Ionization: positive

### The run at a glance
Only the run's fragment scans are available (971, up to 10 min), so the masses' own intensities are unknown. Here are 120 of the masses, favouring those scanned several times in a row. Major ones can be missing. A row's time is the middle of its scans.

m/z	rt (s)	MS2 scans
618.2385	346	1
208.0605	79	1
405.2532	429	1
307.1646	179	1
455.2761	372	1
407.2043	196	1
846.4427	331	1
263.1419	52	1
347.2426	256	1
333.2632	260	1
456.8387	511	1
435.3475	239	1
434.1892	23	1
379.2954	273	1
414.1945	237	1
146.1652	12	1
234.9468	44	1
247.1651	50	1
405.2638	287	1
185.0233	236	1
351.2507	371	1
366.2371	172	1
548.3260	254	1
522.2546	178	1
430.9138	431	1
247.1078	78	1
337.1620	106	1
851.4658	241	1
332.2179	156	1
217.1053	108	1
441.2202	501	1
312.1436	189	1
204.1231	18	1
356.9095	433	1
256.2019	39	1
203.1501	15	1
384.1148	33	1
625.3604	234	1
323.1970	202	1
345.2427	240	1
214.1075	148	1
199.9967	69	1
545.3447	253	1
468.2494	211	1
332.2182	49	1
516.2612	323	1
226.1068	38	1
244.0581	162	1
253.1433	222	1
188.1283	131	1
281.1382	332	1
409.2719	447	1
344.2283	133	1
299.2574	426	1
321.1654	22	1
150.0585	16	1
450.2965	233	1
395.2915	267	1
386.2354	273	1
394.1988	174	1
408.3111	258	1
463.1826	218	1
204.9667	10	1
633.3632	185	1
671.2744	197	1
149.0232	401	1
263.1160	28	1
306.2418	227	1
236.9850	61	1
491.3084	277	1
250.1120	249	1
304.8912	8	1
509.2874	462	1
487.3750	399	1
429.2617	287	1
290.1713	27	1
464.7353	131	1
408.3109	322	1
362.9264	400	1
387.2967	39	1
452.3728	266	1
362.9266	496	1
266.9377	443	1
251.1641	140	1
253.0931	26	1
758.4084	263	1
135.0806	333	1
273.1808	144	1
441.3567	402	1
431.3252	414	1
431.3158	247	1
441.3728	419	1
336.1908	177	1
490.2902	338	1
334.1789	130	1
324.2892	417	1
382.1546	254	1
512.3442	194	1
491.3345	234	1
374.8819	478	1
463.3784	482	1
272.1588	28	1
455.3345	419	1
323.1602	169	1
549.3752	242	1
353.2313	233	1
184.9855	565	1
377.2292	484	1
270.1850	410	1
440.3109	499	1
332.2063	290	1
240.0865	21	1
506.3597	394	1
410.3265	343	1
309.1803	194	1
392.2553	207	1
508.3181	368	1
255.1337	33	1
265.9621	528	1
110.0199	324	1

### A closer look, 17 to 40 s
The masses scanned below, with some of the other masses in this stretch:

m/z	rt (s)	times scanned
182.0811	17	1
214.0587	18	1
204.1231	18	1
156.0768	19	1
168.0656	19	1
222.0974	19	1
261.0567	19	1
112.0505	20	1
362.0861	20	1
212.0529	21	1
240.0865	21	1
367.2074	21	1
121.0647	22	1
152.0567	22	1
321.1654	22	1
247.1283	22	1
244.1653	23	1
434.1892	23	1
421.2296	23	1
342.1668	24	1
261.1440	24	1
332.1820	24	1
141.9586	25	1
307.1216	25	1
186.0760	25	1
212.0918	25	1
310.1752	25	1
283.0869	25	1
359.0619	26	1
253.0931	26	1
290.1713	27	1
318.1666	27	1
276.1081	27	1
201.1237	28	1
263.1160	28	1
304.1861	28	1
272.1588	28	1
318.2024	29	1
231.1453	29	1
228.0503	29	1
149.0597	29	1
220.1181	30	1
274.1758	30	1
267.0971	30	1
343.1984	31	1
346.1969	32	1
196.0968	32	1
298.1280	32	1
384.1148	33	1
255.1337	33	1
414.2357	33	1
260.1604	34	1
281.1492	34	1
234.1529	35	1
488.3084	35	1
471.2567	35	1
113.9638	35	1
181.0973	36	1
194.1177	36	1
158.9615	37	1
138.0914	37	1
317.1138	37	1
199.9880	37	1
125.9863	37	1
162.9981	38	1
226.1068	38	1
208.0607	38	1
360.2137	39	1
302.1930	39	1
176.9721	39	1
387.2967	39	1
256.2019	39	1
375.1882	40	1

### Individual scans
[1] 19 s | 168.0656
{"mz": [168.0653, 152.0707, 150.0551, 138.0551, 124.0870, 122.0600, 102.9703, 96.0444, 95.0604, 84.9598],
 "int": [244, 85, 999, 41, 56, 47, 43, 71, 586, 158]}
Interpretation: Composition C8H10NO3+; not identified further. Confidence 0.97.
Peaks:
- 168.0653 C8H10NO3+ (precursor)
- 150.0551 C8H8NO2+ (loss of H2O)
- 138.0551 C7H8NO2+ (loss of CH2O)
- 122.0600 C7H8NO+ (loss of CH2O2)
- 96.0444 C5H6NO+ (loss of C3H4O2)

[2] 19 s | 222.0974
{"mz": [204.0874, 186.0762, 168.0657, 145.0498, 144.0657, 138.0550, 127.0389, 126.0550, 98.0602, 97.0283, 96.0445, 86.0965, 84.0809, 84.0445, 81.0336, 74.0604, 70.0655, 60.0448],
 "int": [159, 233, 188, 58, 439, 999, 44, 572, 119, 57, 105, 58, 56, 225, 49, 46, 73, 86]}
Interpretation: Likely formula C8H15NO6 ([M+H]+, ion C8H16NO6+). Confidence 0.96. Likely class: Organooxygen compounds.
Peaks:
- 204.0874 C8H14NO5+ (loss of H2O)
- 186.0762 C8H12NO4+ (loss of 2 H2O)
- 168.0657 C8H10NO3+ (loss of 3 H2O)
- 145.0498 C6H9O4+ (loss of C2H7NO2)
- 144.0657 C6H10NO3+ (loss of C2H6O3)
- 138.0550 C7H8NO2+
- 127.0389 C6H7O3+
- 126.0550 C6H8NO2+
- 98.0602 C5H8NO+
- 97.0283 C5H5O2+
- 96.0445 C5H6NO+
- 86.0965 C5H12N+
- 84.0809 C5H10N+
- 84.0445 C4H6NO+
- 81.0336 C5H5O+
- 74.0604 C3H8NO+
- 70.0655 C4H8N+
- 60.0448 C2H6NO+
Structure candidates for C8H15NO6 [M+H]+, most likely first:
- N-Acetyl-D-Mannosamine, CC(=O)NC(C=O)C(O)C(O)C(O)CO, p=11%
- N-acetylglucosamine, CC(=O)NC1C(O)OC(CO)C(O)C1O, p=10%
- CN(C=O)C1C(O)OC(CO)C(O)C1O, p=4%
- none of these, p=75%

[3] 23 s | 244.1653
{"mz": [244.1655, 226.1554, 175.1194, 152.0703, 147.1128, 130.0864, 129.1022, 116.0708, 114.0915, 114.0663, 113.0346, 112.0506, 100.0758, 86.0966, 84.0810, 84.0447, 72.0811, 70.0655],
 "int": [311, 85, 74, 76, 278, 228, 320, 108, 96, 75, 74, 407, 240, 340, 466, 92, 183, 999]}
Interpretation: Likely formula C11H21N3O3 ([M+H]+, ion C11H22N3O3+). Confidence 0.96. Likely class: Carboxylic acids and derivatives.
Peaks:
- 244.1655 C11H22N3O3+ (precursor)
- 226.1554 C11H20N3O2+ (loss of H2O)
- 152.0703 C8H10NO2+
- 147.1128 C6H15N2O2+ (loss of C5H7NO)
- 130.0864 C6H12NO2+
- 129.1022 C6H13N2O+
- 116.0708 C5H10NO2+
- 114.0915 C6H12NO+
- 114.0663 C4H8N3O+
- 113.0346 C4H5N2O2+
- 112.0506 C4H6N3O+
- 100.0758 C5H10NO+
- 86.0966 C5H12N+
- 84.0810 C5H10N+
- 84.0447 C4H6NO+
- 72.0811 C4H10N+
- 70.0655 C4H8N+
Structure candidates for C11H21N3O3 [M+H]+, most likely first:
- prolyllysine, NCCCCC(NC(=O)C1CCCN1)C(=O)O, p=27%
- Lysylproline, NCCCCC(N)C(=O)N1CCCC1C(=O)O, p=3%
- none of these, p=70%

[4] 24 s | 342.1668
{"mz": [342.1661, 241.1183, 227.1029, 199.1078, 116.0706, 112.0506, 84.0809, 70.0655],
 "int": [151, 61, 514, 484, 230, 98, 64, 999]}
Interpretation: [M+H]+ of C15H23N3O6; probably Pro-Glu-Pro, O=C(O)CCC(NC(=O)C1CCCN1)C(=O)N1CCCC1C(=O)O or a near isomer. Confidence 0.73. Likely class: Polypeptides.
Peaks:
- 342.1661 C15H24N3O6+ (precursor)
- 241.1183 C11H17N2O4+
- 227.1029 C10H15N2O4+
- 199.1078 C9H15N2O3+
- 116.0706 C5H10NO2+
- 112.0506 C4H6N3O+
- 84.0809 C5H10N+
- 70.0655 C4H8N+

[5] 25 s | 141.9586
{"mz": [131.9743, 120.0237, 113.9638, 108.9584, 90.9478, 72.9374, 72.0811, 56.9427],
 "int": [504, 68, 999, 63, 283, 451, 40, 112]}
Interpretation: Likely inorganic or metal-containing ion. Confidence 0.80.

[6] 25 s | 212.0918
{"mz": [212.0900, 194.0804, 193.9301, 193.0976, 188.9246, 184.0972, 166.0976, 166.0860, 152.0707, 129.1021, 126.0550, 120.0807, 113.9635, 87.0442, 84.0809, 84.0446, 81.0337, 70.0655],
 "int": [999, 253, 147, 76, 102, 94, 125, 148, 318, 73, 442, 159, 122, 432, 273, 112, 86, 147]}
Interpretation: Neutral losses: H2O to 194.0804, CO to 184.0972, CH2O2 to 166.0860, C2H4O2 to 152.0707. Ranked ion formulas (unconfirmed): C10H14NO4+, score 0.90. The first would be C10H13NO4 as [M+H]+. Assuming C10H14NO4+: fragment formulas: 194.0804 C10H12NO3+, 184.0972 C9H14NO3+, 166.0860 C9H12NO2+, 152.0707 C8H10NO2+, 126.0550 C6H8NO2+, 120.0807 C8H10N+, 87.0442 C4H7O2+, 84.0809 C5H10N+, 84.0446 C4H6NO+, 81.0337 C5H5O+, 70.0655 C4H8N+. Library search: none.

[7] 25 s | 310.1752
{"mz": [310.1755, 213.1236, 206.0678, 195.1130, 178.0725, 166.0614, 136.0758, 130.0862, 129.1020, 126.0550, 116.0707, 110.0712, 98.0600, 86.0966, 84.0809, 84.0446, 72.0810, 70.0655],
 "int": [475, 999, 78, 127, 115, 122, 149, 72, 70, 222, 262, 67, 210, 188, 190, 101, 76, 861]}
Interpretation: [M+H]+ of C15H23N3O4; probably Pro-Pro-Pro, O=C(O)C1CCCN1C(=O)C1CCCN1C(=O)C1CCCN1 or a near isomer. Confidence 0.75. Likely class: Polypeptides.
Peaks:
- 310.1755 C15H24N3O4+ (precursor)
- 213.1236 C10H17N2O3+ (loss of C5H7NO)
- 195.1130 C10H15N2O2+
- 166.0614 C7H8N3O2+
- 136.0758 C8H10NO+
- 130.0862 C6H12NO2+
- 129.1020 C6H13N2O+
- 126.0550 C6H8NO2+
- 116.0707 C5H10NO2+
- 110.0712 C5H8N3+
- 98.0600 C5H8NO+
- 86.0966 C5H12N+
- 84.0809 C5H10N+
- 84.0446 C4H6NO+
- 72.0810 C4H10N+
- 70.0655 C4H8N+

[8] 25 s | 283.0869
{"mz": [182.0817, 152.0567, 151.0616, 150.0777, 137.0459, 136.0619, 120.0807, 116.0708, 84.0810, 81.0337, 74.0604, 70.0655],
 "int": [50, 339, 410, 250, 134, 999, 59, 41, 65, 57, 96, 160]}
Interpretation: Low-mass fragments fit 151.0616 C6H7N4O+, 137.0459 C5H5N4O+, 120.0807 C8H10N+, 84.0810 C5H10N+, 81.0337 C5H5O+, 74.0604 C3H8NO+, 70.0655 C4H8N+. Formula: undetermined. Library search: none.

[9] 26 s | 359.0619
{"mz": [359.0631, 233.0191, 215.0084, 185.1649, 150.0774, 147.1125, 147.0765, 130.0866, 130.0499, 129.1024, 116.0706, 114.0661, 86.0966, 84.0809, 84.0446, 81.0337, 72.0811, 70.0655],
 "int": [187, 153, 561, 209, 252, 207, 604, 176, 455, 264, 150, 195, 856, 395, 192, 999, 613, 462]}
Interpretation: [M+Na]+ of C11H17N2O8P; a weak lead is COP(=O)(O)OCC1OC(n2cc(C)c(=O)[nH]c2=O)CC1O or something close to it. Confidence 0.51.
Peaks:
- 359.0631 C11H17N2NaO8P+ (precursor)
- 147.1125 C6H15N2O2+
- 147.0765 C5H11N2O3+
- 130.0866 C6H12NO2+
- 130.0499 C5H8NO3+
- 129.1024 C6H13N2O+
- 116.0706 C5H10NO2+
- 86.0966 C5H12N+
- 84.0809 C5H10N+
- 84.0446 C4H6NO+
- 81.0337 C5H5O+
- 72.0811 C4H10N+
- 70.0655 C4H8N+
Structure candidates for C11H17N2O8P [M+Na]+, most likely first:
- COP(=O)(O)OCC1OC(n2cc(C)c(=O)[nH]c2=O)CC1O, p=20%
- Cc1cn(C2CC(O)C(COCP(=O)(O)O)O2)c(=O)[nH]c1=O, p=8%
- Cc1cn(C2CC(O)C(C)(OCP(=O)(O)O)O2)c(=O)[nH]c1=O, p=4%
- none of these, p=68%

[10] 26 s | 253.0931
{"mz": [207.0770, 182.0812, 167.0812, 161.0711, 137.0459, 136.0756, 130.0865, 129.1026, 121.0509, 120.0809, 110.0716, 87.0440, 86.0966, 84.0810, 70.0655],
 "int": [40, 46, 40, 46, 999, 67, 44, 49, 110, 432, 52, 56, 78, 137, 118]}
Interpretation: [M+H]+ of C10H12N4O4; a weak lead is Deoxyinosine, O=c1[nH]cnc2c1ncn2C1CC(O)C(CO)O1 or something close to it. Confidence 0.61.
Peaks:
- 182.0812 C9H12NO3+ (loss of CHN3O)
- 167.0812 C8H11N2O2+ (loss of C2H2N2O2)
- 161.0711 C9H9N2O+ (loss of CH4N2O3)
- 137.0459 C5H5N4O+
- 136.0756 C8H10NO+
- 121.0509 C5H5N4+
- 120.0809 C8H10N+
- 110.0716 C5H8N3+
- 87.0440 C4H7O2+
- 84.0810 C5H10N+
- 70.0655 C4H8N+
Structure candidates for C10H12N4O4 [M+H]+, most likely first:
- Deoxyinosine, O=c1[nH]cnc2c1ncn2C1CC(O)C(CO)O1, p=12%
- none of these, p=88%

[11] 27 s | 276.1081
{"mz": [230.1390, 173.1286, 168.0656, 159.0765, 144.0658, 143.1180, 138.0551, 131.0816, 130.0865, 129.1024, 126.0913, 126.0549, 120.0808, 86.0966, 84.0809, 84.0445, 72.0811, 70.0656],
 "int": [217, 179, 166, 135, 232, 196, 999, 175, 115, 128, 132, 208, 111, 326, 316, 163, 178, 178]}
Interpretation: Composition C11H18NO7+; not identified further. Confidence 1.00.
Peaks:
- 168.0656 C8H10NO3+
- 144.0658 C6H10NO3+
- 138.0551 C7H8NO2+
- 130.0865 C6H12NO2+
- 126.0913 C7H12NO+
- 126.0549 C6H8NO2+
- 120.0808 C8H10N+
- 86.0966 C5H12N+
- 84.0809 C5H10N+
- 84.0445 C4H6NO+
- 72.0811 C4H10N+
- 70.0656 C4H8N+
Structure candidates, most likely first:
- N-Acetylmuramic Acid, CC(=O)NC1C(O)OC(CO)C(O)C1OC(C)C(=O)O as [M+H-H2O]+, p=28%
- CC(O)=NC1C2OCC(O2)C(O)C1OC(C)C(=O)O as [M+H]+, p=25%
- C=CC(=O)N(C(C)=O)C1C(O)OC(CO)C(O)C1O as [M+H]+, p=23%
- none of these, p=24%

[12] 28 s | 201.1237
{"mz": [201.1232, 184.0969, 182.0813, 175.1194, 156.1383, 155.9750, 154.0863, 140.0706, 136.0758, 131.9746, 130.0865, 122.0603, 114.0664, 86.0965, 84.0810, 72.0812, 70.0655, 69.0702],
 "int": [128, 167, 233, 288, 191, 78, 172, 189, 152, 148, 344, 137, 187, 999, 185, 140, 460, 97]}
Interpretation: Composition C9H17N2O3+; not identified further. May be an in-source fragment. Confidence 0.93.
Peaks:
- 201.1232 C9H17N2O3+ (precursor)
- 184.0969 C9H14NO3+ (loss of NH3)
- 154.0863 C8H12NO2+ (loss of CH5NO)
- 140.0706 C7H10NO2+ (loss of C2H7NO)
- 136.0758 C8H10NO+
- 130.0865 C6H12NO2+ (loss of C3H5NO)
- 122.0603 C7H8NO+
- 86.0965 C5H12N+
- 84.0810 C5H10N+
- 72.0812 C4H10N+
- 70.0655 C4H8N+
- 69.0702 C5H9+

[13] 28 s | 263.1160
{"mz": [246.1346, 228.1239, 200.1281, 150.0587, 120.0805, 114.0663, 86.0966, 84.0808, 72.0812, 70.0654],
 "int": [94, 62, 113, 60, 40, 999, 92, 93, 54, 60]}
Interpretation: [M+H]+ of C9H18N4O3S; probably CSCCC(NC(=O)CN(C)C(=N)N)C(=O)O or a near isomer. Confidence 0.74.
Peaks:
- 150.0587 C5H12NO2S+
- 120.0805 C8H10N+
- 114.0663 C4H8N3O+
- 86.0966 C5H12N+
- 84.0808 C5H10N+
- 72.0812 C4H10N+
- 70.0654 C4H8N+

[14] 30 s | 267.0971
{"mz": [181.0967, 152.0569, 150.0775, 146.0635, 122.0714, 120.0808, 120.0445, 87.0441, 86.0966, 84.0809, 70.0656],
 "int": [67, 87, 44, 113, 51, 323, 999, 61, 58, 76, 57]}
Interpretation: [M+H]+ of C12H14N2O5, probably Aminobenzoyl-glutamate, Nc1ccc(C(=O)NC(CCC(=O)O)C(=O)O)cc1. Confidence 0.76. Likely class: Carboxylic acids and derivatives.
Peaks:
- 181.0967 C9H13N2O2+ (loss of C3H2O3)
- 120.0808 C8H10N+
- 120.0445 C7H6NO+ (*C(=O)c1ccc(N)cc1)
- 87.0441 C4H7O2+
- 84.0809 C5H10N+
- 70.0656 C4H8N+
Structure candidates for C12H14N2O5 [M+H]+, most likely first:
- Aminobenzoyl-glutamate, Nc1ccc(C(=O)NC(CCC(=O)O)C(=O)O)cc1, p=76%
- none of these, p=24%

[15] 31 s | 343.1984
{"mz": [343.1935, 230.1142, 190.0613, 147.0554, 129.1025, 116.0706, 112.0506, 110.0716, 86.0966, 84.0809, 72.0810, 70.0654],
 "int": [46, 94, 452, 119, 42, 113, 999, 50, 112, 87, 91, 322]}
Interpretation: Likely formula C15H26N4O5 ([M+H]+, ion C15H27N4O5+). This scan alone may not settle the call. Confidence 0.72.
Peaks:
- 230.1142 C9H16N3O4+
- 147.0554 C8H7N2O+
- 129.1025 C6H13N2O+
- 116.0706 C5H10NO2+
- 112.0506 C4H6N3O+
- 110.0716 C5H8N3+
- 86.0966 C5H12N+
- 84.0809 C5H10N+
- 72.0810 C4H10N+
- 70.0654 C4H8N+
Structure candidates for C15H26N4O5 [M+H]+, most likely first:
- Leu-Asn-Pro, CC(C)CC(N)C(=O)NC(CC(N)=O)C(=O)N1CCCC1C(=O)O, p=4%
- Gln-Val-Pro, CC(C)C(NC(=O)C(N)CCC(N)=O)C(=O)N1CCCC1C(=O)O, p=3%
- Asn-Ile-Pro, CCC(C)C(NC(=O)C(N)CC(N)=O)C(=O)N1CCCC1C(=O)O, p=3%
- none of these, p=90%

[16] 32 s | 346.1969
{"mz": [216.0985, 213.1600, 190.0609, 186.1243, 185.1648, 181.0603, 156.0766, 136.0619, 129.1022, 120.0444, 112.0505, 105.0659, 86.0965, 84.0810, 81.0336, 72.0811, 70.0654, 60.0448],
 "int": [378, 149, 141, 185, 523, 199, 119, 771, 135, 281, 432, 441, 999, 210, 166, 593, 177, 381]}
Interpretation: Likely formula C15H27N3O6 ([M+H]+, ion C15H28N3O6+). Confidence 0.90. Likely class: Polypeptides. This scan alone may not settle the call.
Peaks:
- 216.0985 C8H14N3O4+
- 213.1600 C11H21N2O2+
- 190.0609 C9H8N3O2+
- 186.1243 C8H16N3O2+
- 185.1648 C10H21N2O+
- 181.0603 C8H9N2O3+
- 156.0766 C6H10N3O2+
- 129.1022 C6H13N2O+
- 120.0444 C7H6NO+
- 112.0505 C4H6N3O+
- 105.0659 C3H9N2O2+
- 86.0965 C5H12N+
- 84.0810 C5H10N+
- 81.0336 C5H5O+
- 72.0811 C4H10N+
- 70.0654 C4H8N+
- 60.0448 C2H6NO+
Structure candidates for C15H27N3O6 [M+H]+, most likely first:
- Val-Leu-Asp, CC(C)CC(NC(=O)C(N)C(C)C)C(=O)NC(CC(=O)O)C(=O)O, p=10%
- Val-Ile-Asp, CCC(C)C(NC(=O)C(N)C(C)C)C(=O)NC(CC(=O)O)C(=O)O, p=5%
- Leu-Val-Asp, CC(C)CC(N)C(=O)NC(C(=O)NC(CC(=O)O)C(=O)O)C(C)C, p=3%
- none of these, p=82%

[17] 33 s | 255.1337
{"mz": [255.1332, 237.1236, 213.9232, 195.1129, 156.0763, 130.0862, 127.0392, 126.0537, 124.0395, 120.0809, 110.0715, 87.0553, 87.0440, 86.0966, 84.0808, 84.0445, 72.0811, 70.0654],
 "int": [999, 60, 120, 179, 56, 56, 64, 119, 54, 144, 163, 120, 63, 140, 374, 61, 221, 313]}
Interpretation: Composition C12H19N2O4+; not identified further. Another ion of the same compound would help confirm this. Confidence 0.96.
Peaks:
- 255.1332 C12H19N2O4+ (precursor)
- 237.1236 C12H17N2O3+ (loss of H2O)
- 195.1129 C10H15N2O2+ (loss of C2H4O2)
- 130.0862 C6H12NO2+
- 127.0392 C6H7O3+
- 124.0395 C6H6NO2+
- 120.0809 C8H10N+
- 87.0553 C3H7N2O+
- 87.0440 C4H7O2+
- 86.0966 C5H12N+
- 84.0808 C5H10N+
- 84.0445 C4H6NO+
- 72.0811 C4H10N+
- 70.0654 C4H8N+

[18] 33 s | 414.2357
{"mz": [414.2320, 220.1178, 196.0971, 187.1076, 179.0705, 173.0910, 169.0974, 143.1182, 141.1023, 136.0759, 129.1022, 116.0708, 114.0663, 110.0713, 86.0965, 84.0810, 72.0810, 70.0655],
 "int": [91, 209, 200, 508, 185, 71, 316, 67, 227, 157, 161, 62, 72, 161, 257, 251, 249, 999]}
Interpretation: Likely formula C18H31N5O6 ([M+H]+, ion C18H32N5O6+). Confidence 0.90.
Peaks:
- 414.2320 C18H32N5O6+ (precursor)
- 220.1178 C9H18NO5+
- 196.0971 C10H14NO3+
- 187.1076 C8H15N2O3+
- 179.0705 C10H11O3+
- 169.0974 C8H13N2O2+
- 143.1182 C7H15N2O+
- 141.1023 C7H13N2O+
- 136.0759 C8H10NO+
- 129.1022 C6H13N2O+
- 116.0708 C5H10NO2+
- 114.0663 C4H8N3O+
- 110.0713 C5H8N3+
- 86.0965 C5H12N+
- 84.0810 C5H10N+
- 72.0810 C4H10N+
- 70.0655 C4H8N+

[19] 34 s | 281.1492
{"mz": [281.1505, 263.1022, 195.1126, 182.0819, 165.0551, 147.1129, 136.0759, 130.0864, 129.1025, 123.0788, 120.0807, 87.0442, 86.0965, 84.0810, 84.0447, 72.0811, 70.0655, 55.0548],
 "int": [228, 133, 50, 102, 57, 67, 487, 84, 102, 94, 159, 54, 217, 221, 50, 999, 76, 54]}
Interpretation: [M+H]+ of C14H20N2O4; probably Val-Tyr, CC(C)C(N)C(=O)NC(Cc1ccc(O)cc1)C(=O)O or a near isomer. Confidence 0.72. Likely class: Carboxylic acids and derivatives.
Peaks:
- 281.1505 C14H21N2O4+ (precursor)
- 195.1126 C10H15N2O2+ (loss of C4H6O2)
- 182.0819 C9H12NO3+ (loss of C5H9NO)
- 165.0551 C9H9O3+
- 147.1129 C6H15N2O2+
- 136.0759 C8H10NO+
- 130.0864 C6H12NO2+
- 129.1025 C6H13N2O+
- 120.0807 C8H10N+
- 87.0442 C4H7O2+
- 86.0965 C5H12N+
- 84.0810 C5H10N+
- 84.0447 C4H6NO+
- 72.0811 C4H10N+
- 70.0655 C4H8N+
- 55.0548 C4H7+

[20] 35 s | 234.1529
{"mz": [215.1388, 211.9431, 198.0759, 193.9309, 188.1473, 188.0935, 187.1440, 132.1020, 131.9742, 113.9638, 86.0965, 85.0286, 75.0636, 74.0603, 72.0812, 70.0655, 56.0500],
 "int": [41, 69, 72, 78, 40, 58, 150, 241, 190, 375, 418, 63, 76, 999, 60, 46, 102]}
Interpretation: [M+H]+ of C10H20N2O4; a weak lead is Ile-Thr, CCC(C)C(N)C(=O)NC(C(=O)O)C(C)O or something close to it. Confidence 0.50. Likely class: Carboxylic acids and derivatives. What was isolated is the M+1 isotope of that ion.

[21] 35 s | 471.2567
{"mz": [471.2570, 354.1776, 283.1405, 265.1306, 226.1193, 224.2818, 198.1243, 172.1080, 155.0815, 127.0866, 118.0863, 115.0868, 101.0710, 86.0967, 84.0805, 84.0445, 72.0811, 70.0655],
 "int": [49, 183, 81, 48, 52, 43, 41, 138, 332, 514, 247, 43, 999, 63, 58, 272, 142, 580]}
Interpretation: Likely formula C20H34N6O7 ([M+H]+, ion C20H35N6O7+). Confidence 0.82. Likely class: Polypeptides.
Peaks:
- 471.2570 C20H35N6O7+ (precursor)
- 354.1776 C15H24N5O5+
- 283.1405 C12H19N4O4+
- 265.1306 C12H17N4O3+
- 226.1193 C10H16N3O3+
- 198.1243 C9H16N3O2+
- 172.1080 C7H14N3O2+
- 155.0815 C7H11N2O2+
- 127.0866 C6H11N2O+
- 118.0863 C5H12NO2+
- 115.0868 C5H11N2O+
- 101.0710 C4H9N2O+
- 86.0967 C5H12N+
- 84.0805 C5H10N+
- 84.0445 C4H6NO+
- 72.0811 C4H10N+
- 70.0655 C4H8N+
Structure candidates for C20H34N6O7 [M+H]+, most likely first:
- CC(NC(=O)C(CCC(N)=O)NC(=O)C1CCCN1C(=O)CN)C(=O)NC(C(=O)O)C(C)C (in silico), p=12%
- none of these, p=88%

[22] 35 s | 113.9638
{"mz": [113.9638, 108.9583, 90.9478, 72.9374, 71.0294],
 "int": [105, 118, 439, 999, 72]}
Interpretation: Reads as iron adduct ion (FeC2H4NO+). Confidence 0.97.

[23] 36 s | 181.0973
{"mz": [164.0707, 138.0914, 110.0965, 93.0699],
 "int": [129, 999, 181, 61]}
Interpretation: Composition C9H13N2O2+; not identified further. Confidence 1.00.
Peaks:
- 164.0707 C9H10NO2+ (loss of NH3)
- 138.0914 C8H12NO+ (loss of HNCO)
- 110.0965 C7H12N+ (loss of C2HNO2)
- 93.0699 C7H9+ (loss of C2H4N2O2)

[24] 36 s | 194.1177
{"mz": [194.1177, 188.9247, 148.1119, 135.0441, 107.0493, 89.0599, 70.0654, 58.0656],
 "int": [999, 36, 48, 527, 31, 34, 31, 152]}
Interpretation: Tentatively (4-carboxyphenyl)methyl-trimethylazanium, C[N+](C)(C)Cc1ccc(C(=O)O)cc1 (C11H16NO2, [M]+). Confidence 0.55.
Peaks:
- 194.1177 C11H16NO2+ (precursor)
- 148.1119 C10H14N+ (loss of CH2O2)
- 135.0441 C8H7O2+ (loss of C3H9N)
- 107.0493 C7H7O+ (loss of C4H9NO)
- 70.0654 C4H8N+
- 58.0656 C3H8N+
Structure candidates for C11H16NO2 [M]+, most likely first:
- (4-carboxyphenyl)methyl-trimethylazanium, C[N+](C)(C)Cc1ccc(C(=O)O)cc1, p=55%
- (3-carboxyphenyl)methyl-trimethylazanium, C[N+](C)(C)Cc1cccc(C(=O)O)c1, p=6%
- none of these, p=39%

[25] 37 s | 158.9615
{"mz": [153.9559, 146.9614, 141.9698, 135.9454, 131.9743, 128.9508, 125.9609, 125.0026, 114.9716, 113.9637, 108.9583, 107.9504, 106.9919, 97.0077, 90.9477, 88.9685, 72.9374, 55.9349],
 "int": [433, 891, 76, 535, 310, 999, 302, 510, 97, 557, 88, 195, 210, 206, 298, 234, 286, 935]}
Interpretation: Likely salt cluster ion. Confidence 0.80.

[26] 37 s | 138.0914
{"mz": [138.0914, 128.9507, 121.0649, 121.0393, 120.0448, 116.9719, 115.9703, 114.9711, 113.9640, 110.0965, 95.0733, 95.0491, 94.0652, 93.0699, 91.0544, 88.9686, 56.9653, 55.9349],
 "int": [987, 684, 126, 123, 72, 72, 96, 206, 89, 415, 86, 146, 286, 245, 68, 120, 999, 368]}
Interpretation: Tentative composition C8H12NO+.

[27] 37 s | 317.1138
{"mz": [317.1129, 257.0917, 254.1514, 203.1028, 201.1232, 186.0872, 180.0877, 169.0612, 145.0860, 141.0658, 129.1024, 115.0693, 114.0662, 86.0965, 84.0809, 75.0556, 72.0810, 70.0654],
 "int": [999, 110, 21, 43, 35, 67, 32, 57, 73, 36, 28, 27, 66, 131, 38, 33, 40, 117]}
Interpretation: Tentative composition C11H22N2NaO5S+. Another ion of the same compound would help confirm this. Confidence 0.63.
Peaks:
- 317.1129 C11H22N2NaO5S+ (precursor)
- 203.1028 C8H15N2O4+
- 201.1232 C9H17N2O3+
- 180.0877 C6H14NO5+
- 169.0612 C7H9N2O3+
- 145.0860 C7H13O3+
- 141.0658 C6H9N2O2+
- 129.1024 C6H13N2O+
- 86.0965 C5H12N+
- 84.0809 C5H10N+
- 75.0556 C2H7N2O+
- 72.0810 C4H10N+
- 70.0654 C4H8N+

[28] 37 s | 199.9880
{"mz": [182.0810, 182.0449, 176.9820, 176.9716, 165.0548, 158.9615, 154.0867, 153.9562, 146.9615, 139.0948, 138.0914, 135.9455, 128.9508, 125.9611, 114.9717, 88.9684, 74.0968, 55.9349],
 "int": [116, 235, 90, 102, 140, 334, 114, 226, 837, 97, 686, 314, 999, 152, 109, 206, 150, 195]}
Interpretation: Likely inorganic or metal-containing ion. Confidence 0.80.

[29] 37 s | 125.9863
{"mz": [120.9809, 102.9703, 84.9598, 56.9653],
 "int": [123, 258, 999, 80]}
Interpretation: Reads as calcium adduct ion (CaC3H4NO2+). Confidence 0.65.

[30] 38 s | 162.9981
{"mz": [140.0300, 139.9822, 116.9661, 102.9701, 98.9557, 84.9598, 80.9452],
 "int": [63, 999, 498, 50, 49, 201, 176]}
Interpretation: Likely inorganic or metal-containing ion. Confidence 0.80.

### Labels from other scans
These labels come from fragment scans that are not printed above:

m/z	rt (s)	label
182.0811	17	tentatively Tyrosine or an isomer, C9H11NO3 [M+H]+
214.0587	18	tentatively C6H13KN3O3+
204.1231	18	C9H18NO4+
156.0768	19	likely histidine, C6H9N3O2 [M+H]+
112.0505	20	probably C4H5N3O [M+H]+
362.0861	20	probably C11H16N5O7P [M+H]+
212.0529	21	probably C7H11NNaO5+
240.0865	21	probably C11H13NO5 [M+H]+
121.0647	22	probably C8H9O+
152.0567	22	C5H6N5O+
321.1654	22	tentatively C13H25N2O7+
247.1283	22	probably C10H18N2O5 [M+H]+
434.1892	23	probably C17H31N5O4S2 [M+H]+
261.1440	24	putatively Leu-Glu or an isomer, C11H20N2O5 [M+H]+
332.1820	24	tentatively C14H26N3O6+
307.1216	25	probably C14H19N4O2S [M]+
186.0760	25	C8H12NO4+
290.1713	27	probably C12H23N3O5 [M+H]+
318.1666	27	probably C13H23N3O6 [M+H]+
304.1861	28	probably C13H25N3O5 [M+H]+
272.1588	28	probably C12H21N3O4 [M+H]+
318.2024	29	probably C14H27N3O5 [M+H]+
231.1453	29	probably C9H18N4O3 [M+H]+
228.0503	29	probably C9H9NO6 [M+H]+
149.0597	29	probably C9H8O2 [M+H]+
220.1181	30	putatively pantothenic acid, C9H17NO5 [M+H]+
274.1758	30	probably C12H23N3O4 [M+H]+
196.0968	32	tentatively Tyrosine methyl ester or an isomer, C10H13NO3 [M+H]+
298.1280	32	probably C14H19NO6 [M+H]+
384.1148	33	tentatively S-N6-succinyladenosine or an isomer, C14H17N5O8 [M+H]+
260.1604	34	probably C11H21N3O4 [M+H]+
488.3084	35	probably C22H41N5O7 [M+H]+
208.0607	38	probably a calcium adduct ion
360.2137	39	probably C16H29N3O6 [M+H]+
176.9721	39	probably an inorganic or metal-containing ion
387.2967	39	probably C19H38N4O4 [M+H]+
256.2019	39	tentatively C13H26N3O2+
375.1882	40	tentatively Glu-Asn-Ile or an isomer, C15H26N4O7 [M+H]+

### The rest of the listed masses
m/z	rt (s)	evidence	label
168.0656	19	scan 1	C8H10NO3+
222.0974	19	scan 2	probably C8H15NO6 [M+H]+
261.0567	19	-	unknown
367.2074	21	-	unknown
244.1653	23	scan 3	probably C11H21N3O3 [M+H]+
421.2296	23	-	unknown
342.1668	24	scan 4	likely Pro-Glu-Pro or an isomer, C15H23N3O6 [M+H]+
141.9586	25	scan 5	probably an inorganic or metal-containing ion
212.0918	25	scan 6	unknown
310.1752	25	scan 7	likely Pro-Pro-Pro or an isomer, C15H23N3O4 [M+H]+
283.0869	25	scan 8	unknown
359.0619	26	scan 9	tentatively COP(=O)(O)OCC1OC(n2cc(C)c(=O)[nH]c2=O)CC1O or an isomer, C11H17N2O8P [M+Na]+
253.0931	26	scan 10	tentatively Deoxyinosine or an isomer, C10H12N4O4 [M+H]+
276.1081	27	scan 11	C11H18NO7+
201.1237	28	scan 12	C9H17N2O3+
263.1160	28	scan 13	likely CSCCC(NC(=O)CN(C)C(=N)N)C(=O)O or an isomer, C9H18N4O3S [M+H]+
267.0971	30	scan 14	likely Aminobenzoyl-glutamate, C12H14N2O5 [M+H]+
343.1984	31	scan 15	probably C15H26N4O5 [M+H]+
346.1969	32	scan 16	probably C15H27N3O6 [M+H]+
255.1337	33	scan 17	probably C12H19N2O4+
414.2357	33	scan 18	probably C18H31N5O6 [M+H]+
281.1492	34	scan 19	likely Val-Tyr or an isomer, C14H20N2O4 [M+H]+
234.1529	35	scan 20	perhaps an isotope peak of C10H21N2O4+
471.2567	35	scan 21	probably C20H34N6O7 [M+H]+
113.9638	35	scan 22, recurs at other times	probably an iron adduct ion (perhaps background, or a peak's tail)
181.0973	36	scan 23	C9H13N2O2+
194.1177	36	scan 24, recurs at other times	tentatively (4-carboxyphenyl)methyl-trimethylazanium, C11H16NO2 [M]+, usually a lab contaminant (perhaps background, or a peak's tail)
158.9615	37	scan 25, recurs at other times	probably a salt cluster ion (perhaps background, or a peak's tail)
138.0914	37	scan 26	tentatively C8H12NO+
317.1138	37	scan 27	tentatively C11H22N2NaO5S+
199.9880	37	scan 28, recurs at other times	probably an inorganic or metal-containing ion (perhaps background, or a peak's tail)
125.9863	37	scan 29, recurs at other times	probably a calcium adduct ion (perhaps background, or a peak's tail)
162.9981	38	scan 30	probably an inorganic or metal-containing ion
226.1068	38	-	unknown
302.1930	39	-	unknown